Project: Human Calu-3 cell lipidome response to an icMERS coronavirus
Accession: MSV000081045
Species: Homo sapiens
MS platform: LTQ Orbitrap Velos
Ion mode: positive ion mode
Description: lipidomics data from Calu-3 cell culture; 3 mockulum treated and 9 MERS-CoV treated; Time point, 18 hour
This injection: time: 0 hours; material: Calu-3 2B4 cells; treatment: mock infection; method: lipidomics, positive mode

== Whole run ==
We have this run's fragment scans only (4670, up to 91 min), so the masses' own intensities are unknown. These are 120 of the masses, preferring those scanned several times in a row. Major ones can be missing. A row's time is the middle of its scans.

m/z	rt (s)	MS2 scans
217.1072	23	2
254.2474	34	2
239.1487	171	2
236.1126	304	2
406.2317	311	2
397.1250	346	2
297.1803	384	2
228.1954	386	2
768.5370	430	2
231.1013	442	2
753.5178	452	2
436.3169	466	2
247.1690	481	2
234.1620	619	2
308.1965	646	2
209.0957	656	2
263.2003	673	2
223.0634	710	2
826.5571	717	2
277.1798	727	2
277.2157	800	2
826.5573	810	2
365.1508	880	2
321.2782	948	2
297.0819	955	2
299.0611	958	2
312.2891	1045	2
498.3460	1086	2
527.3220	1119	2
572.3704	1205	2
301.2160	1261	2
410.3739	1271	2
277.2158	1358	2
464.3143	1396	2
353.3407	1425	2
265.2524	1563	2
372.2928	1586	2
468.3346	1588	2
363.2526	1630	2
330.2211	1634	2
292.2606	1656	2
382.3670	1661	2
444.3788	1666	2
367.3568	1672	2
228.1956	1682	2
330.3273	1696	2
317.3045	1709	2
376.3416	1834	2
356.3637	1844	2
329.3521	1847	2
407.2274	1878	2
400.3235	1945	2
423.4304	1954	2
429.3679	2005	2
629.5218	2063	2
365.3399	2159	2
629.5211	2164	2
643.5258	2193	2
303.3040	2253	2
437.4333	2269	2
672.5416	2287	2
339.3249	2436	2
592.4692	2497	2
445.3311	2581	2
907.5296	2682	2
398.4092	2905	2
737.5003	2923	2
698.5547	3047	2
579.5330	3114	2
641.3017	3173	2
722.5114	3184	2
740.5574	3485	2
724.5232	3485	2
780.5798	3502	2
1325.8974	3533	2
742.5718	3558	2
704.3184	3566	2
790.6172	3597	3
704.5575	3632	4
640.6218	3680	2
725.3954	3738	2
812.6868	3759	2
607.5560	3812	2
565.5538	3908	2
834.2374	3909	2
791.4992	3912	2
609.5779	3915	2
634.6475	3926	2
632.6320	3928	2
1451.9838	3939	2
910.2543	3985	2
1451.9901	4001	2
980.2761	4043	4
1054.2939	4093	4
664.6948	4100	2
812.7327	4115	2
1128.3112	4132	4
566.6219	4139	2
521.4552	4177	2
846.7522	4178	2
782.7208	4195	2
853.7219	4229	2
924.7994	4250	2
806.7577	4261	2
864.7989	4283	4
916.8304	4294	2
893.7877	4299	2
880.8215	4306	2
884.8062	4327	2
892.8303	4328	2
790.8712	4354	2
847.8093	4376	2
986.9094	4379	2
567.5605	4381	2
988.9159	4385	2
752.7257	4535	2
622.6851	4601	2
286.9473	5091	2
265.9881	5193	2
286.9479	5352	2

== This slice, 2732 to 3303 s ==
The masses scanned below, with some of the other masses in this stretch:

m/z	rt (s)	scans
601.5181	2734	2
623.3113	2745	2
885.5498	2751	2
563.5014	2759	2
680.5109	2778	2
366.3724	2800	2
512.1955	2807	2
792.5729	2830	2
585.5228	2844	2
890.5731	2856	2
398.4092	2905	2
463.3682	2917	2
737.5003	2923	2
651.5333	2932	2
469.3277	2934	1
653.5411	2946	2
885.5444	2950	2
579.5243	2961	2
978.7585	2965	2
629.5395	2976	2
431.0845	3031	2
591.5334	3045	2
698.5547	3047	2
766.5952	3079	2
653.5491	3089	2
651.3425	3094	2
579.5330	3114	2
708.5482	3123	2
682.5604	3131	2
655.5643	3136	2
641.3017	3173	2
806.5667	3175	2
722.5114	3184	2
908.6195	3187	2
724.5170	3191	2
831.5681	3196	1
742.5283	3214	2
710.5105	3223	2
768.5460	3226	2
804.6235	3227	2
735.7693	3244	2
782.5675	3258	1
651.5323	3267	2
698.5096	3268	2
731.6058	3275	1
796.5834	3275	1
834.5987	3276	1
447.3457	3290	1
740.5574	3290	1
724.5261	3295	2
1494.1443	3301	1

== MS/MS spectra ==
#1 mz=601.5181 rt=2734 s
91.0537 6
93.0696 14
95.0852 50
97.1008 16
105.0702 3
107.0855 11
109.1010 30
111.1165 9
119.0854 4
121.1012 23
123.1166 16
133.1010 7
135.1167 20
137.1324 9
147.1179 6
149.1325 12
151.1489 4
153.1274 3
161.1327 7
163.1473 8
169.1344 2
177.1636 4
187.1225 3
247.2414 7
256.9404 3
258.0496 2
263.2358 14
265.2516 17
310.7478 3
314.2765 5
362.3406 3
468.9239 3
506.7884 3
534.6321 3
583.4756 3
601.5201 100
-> Ion C39H69O4+, likely [M+H-H2O]+ of C39H70O5; structure open. Estimated probability 0.81.
Peak assignments: 601.5201 C39H69O4+ precursor; 265.2516 C18H33O+; 263.2358 C18H31O+; 247.2414 C18H31+; 177.1636 C13H21+; 163.1473 C12H19+; 161.1327 C12H17+; 153.1274 C10H17O+; 151.1489 C11H19+; 149.1325 C11H17+; 137.1324 C10H17+; 135.1167 C10H15+; 133.1010 C10H13+; 123.1166 C9H15+; 121.1012 C9H13+; 119.0854 C9H11+; 111.1165 C8H15+; 109.1010 C8H13+; 107.0855 C8H11+; 105.0702 C8H9+; 97.1008 C7H13+; 95.0852 C7H11+; 93.0696 C7H9+; 91.0537 C7H7+

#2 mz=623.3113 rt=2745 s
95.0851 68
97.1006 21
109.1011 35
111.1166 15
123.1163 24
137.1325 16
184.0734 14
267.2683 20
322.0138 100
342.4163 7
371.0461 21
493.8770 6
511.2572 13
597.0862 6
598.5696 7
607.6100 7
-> Small ions: 137.1325 C10H17+, 123.1163 C9H15+, 111.1166 C8H15+, 109.1011 C8H13+, 97.1006 C7H13+, 95.0851 C7H11+. Ranked ion formulas (unconfirmed): C38H43N2O6+, score 0.09. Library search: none.

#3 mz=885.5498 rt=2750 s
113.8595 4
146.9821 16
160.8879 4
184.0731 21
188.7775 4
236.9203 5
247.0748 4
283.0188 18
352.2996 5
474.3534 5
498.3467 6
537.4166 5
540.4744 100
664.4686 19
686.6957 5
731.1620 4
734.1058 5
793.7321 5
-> A weak lead: PI 38:5, C47H81O13P, [M+H]+. A better scan would help confirm this. Estimated probability 0.68.
Peak assignments: 537.4166 C32H57O6+; 247.0748 C17H11O2+

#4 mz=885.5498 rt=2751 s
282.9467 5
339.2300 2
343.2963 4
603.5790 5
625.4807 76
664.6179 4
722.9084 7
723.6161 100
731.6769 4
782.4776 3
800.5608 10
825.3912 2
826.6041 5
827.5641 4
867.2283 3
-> Ion formula probably C47H82O13P+. A better scan would help confirm this.

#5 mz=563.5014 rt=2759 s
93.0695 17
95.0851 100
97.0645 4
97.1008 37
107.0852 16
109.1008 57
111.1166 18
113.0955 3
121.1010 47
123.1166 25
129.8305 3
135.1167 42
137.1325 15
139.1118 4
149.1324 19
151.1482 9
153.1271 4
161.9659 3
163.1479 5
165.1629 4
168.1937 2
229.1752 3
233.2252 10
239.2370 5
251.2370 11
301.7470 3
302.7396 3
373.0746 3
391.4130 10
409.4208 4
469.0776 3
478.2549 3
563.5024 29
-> Ion formula probably C36H67O4+.
Peak assignments: 563.5024 C36H67O4+ precursor; 251.2370 C17H31O+; 239.2370 C16H31O+; 233.2252 C17H29+; 165.1629 C12H21+; 163.1479 C12H19+; 153.1271 C10H17O+; 151.1482 C11H19+; 149.1324 C11H17+; 137.1325 C10H17+; 135.1167 C10H15+; 123.1166 C9H15+; 121.1010 C9H13+; 111.1166 C8H15+; 109.1008 C8H13+; 107.0852 C8H11+; 97.1008 C7H13+; 95.0851 C7H11+; 93.0695 C7H9+

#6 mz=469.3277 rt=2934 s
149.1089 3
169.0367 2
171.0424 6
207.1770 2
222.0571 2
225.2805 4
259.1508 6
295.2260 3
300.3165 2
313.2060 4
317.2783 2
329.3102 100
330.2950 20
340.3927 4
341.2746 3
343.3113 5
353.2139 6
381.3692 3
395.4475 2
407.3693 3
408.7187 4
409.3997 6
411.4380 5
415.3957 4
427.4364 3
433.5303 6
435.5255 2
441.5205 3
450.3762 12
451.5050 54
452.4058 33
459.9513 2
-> Ion formula probably C28H46NaO4+. This ion alone may not settle the call.

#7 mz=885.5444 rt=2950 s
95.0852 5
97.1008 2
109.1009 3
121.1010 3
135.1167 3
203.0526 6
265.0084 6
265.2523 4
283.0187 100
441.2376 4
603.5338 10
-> Ion C45H83NaO13P+, likely [M+Na]+ of C45H83O13P; structure open. Estimated probability 0.94.
Peak assignments: 283.0187 C6H13NaO9P+; 265.0084 C6H11NaO8P+; 203.0526 C6H12NaO6+; 95.0852 C7H11+

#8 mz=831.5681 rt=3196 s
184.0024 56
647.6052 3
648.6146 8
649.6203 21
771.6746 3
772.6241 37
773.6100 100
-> Ion formula probably C46H82NNaO8P+. What was isolated is the M+1 isotope of that ion.

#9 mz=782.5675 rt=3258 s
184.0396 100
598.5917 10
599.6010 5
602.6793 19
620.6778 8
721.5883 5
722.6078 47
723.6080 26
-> Probably PC 36:4, C44H80NO8P, as [M+H]+. Estimated probability 0.74.
Peak assignments: 598.5917 C41H76NO+; 184.0396 C11H6NO2+

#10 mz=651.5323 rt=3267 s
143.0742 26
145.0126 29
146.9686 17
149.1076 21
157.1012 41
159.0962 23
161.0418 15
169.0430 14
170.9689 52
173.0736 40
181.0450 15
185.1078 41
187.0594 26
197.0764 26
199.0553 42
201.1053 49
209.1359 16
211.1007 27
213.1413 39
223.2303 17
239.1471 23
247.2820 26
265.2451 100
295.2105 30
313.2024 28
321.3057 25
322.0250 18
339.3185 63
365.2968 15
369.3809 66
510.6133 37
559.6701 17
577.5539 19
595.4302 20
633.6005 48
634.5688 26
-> Ion formula probably C43H71O4+. A better scan would help confirm this. Much of the strong signal is not assigned to this ion.

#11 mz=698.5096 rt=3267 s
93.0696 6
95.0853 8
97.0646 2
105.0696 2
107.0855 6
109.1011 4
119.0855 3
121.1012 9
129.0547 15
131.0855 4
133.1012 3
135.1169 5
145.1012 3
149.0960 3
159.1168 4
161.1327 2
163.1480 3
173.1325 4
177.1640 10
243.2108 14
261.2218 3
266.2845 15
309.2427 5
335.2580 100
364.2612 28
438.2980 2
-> The ion is C39H73NO7P+. Estimated probability 0.99. Likely class: Glycerophospholipids.
Peak assignments: 364.2612 C18H39NO4P+; 335.2580 C21H35O3+; 309.2427 C19H33O3+; 266.2845 C18H36N+; 243.2108 C18H27+; 177.1640 C13H21+; 159.1168 C12H15+; 135.1169 C10H15+; 131.0855 C10H11+; 129.0547 C6H9O3+; 121.1012 C9H13+; 109.1011 C8H13+; 107.0855 C8H11+; 95.0853 C7H11+; 93.0696 C7H9+

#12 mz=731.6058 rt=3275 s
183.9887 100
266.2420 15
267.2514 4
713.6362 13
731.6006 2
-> The ion is C41H84N2O6P+. A better scan would help confirm this. Estimated probability 0.93.

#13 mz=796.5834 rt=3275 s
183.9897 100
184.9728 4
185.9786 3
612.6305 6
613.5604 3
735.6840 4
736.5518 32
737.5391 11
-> Ion formula probably C45H83NO8P+. A better scan would help confirm this. Much of the strong signal is not assigned to this ion.

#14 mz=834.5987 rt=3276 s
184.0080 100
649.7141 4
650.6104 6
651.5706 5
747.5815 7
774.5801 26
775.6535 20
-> Ion formula probably C48H85NO8P+.

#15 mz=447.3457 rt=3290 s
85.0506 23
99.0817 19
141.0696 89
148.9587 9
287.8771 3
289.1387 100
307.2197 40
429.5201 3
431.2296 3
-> Ion formula probably C28H47O4+. Much of the strong signal is not assigned to this ion.

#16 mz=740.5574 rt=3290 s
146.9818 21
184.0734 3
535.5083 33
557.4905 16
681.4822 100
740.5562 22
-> A weak lead: PC O-32:1, C40H80NO7P, [M+Na]+. Estimated probability 0.55.
Peak assignments: 740.5562 C40H80NNaO7P+ precursor; 681.4822 C37H71NaO7P+; 535.5083 C35H67O3+; 146.9818 C2H5NaO4P+

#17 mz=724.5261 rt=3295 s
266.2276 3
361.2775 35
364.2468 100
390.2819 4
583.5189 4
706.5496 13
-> Ion formula probably C41H75NO7P+. A better scan would help confirm this. Estimated probability 0.70.
Peak assignments: 364.2468 C21H34NO4+; 361.2775 C26H35N+•

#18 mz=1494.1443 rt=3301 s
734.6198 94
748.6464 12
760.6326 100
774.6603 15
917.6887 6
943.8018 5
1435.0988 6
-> Ion formula probably C80H164N2NaO16P2+. This ion alone may not settle the call. Much of the strong signal is not assigned to this ion.

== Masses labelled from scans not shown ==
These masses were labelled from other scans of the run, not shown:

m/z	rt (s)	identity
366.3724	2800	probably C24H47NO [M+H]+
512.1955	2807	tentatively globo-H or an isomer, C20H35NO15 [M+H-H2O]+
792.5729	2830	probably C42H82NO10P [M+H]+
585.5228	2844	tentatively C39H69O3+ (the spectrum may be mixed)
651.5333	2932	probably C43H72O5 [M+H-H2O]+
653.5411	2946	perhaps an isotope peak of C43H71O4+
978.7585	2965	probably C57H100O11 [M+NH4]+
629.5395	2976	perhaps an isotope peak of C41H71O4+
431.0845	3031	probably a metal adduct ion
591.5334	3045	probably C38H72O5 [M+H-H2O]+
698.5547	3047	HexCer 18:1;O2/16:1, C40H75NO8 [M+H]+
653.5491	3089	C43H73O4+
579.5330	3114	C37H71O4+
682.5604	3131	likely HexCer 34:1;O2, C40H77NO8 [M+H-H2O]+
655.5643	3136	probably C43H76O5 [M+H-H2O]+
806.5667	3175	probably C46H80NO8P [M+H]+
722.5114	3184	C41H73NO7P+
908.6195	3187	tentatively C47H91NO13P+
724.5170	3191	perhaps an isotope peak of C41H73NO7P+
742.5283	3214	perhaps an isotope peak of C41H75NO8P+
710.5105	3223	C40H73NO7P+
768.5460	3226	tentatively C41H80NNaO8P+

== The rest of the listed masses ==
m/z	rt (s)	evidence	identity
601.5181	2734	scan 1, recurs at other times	probably C39H70O5 [M+H-H2O]+ (perhaps background, or a peak's tail)
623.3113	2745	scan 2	not assigned
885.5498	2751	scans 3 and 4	tentatively PI 38:5, C47H81O13P [M+H]+
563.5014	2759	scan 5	tentatively C36H67O4+
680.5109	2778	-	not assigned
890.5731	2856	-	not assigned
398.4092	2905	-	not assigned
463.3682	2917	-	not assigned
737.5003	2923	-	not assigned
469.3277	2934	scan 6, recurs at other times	tentatively C28H46NaO4+ (perhaps background, or a peak's tail)
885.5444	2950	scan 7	probably C45H83O13P [M+Na]+
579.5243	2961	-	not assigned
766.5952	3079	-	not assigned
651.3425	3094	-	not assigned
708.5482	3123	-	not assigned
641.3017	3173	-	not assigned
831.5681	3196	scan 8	perhaps an isotope peak of C46H82NNaO8P+
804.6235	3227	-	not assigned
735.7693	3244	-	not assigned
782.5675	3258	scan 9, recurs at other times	likely PC 36:4, C44H80NO8P [M+H]+ (perhaps background, or a peak's tail)
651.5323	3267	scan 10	tentatively C43H71O4+ (the spectrum may be mixed)
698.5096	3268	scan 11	C39H73NO7P+
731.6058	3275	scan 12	probably C41H84N2O6P+
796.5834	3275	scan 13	tentatively C45H83NO8P+ (the spectrum may be mixed)
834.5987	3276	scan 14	tentatively C48H85NO8P+
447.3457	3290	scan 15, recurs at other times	tentatively C28H47O4+ (the spectrum may be mixed) (perhaps background, or a peak's tail)
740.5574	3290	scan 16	tentatively PC O-32:1, C40H80NO7P [M+Na]+
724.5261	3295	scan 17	tentatively C41H75NO7P+
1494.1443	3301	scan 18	tentatively C80H164N2NaO16P2+ (the spectrum may be mixed)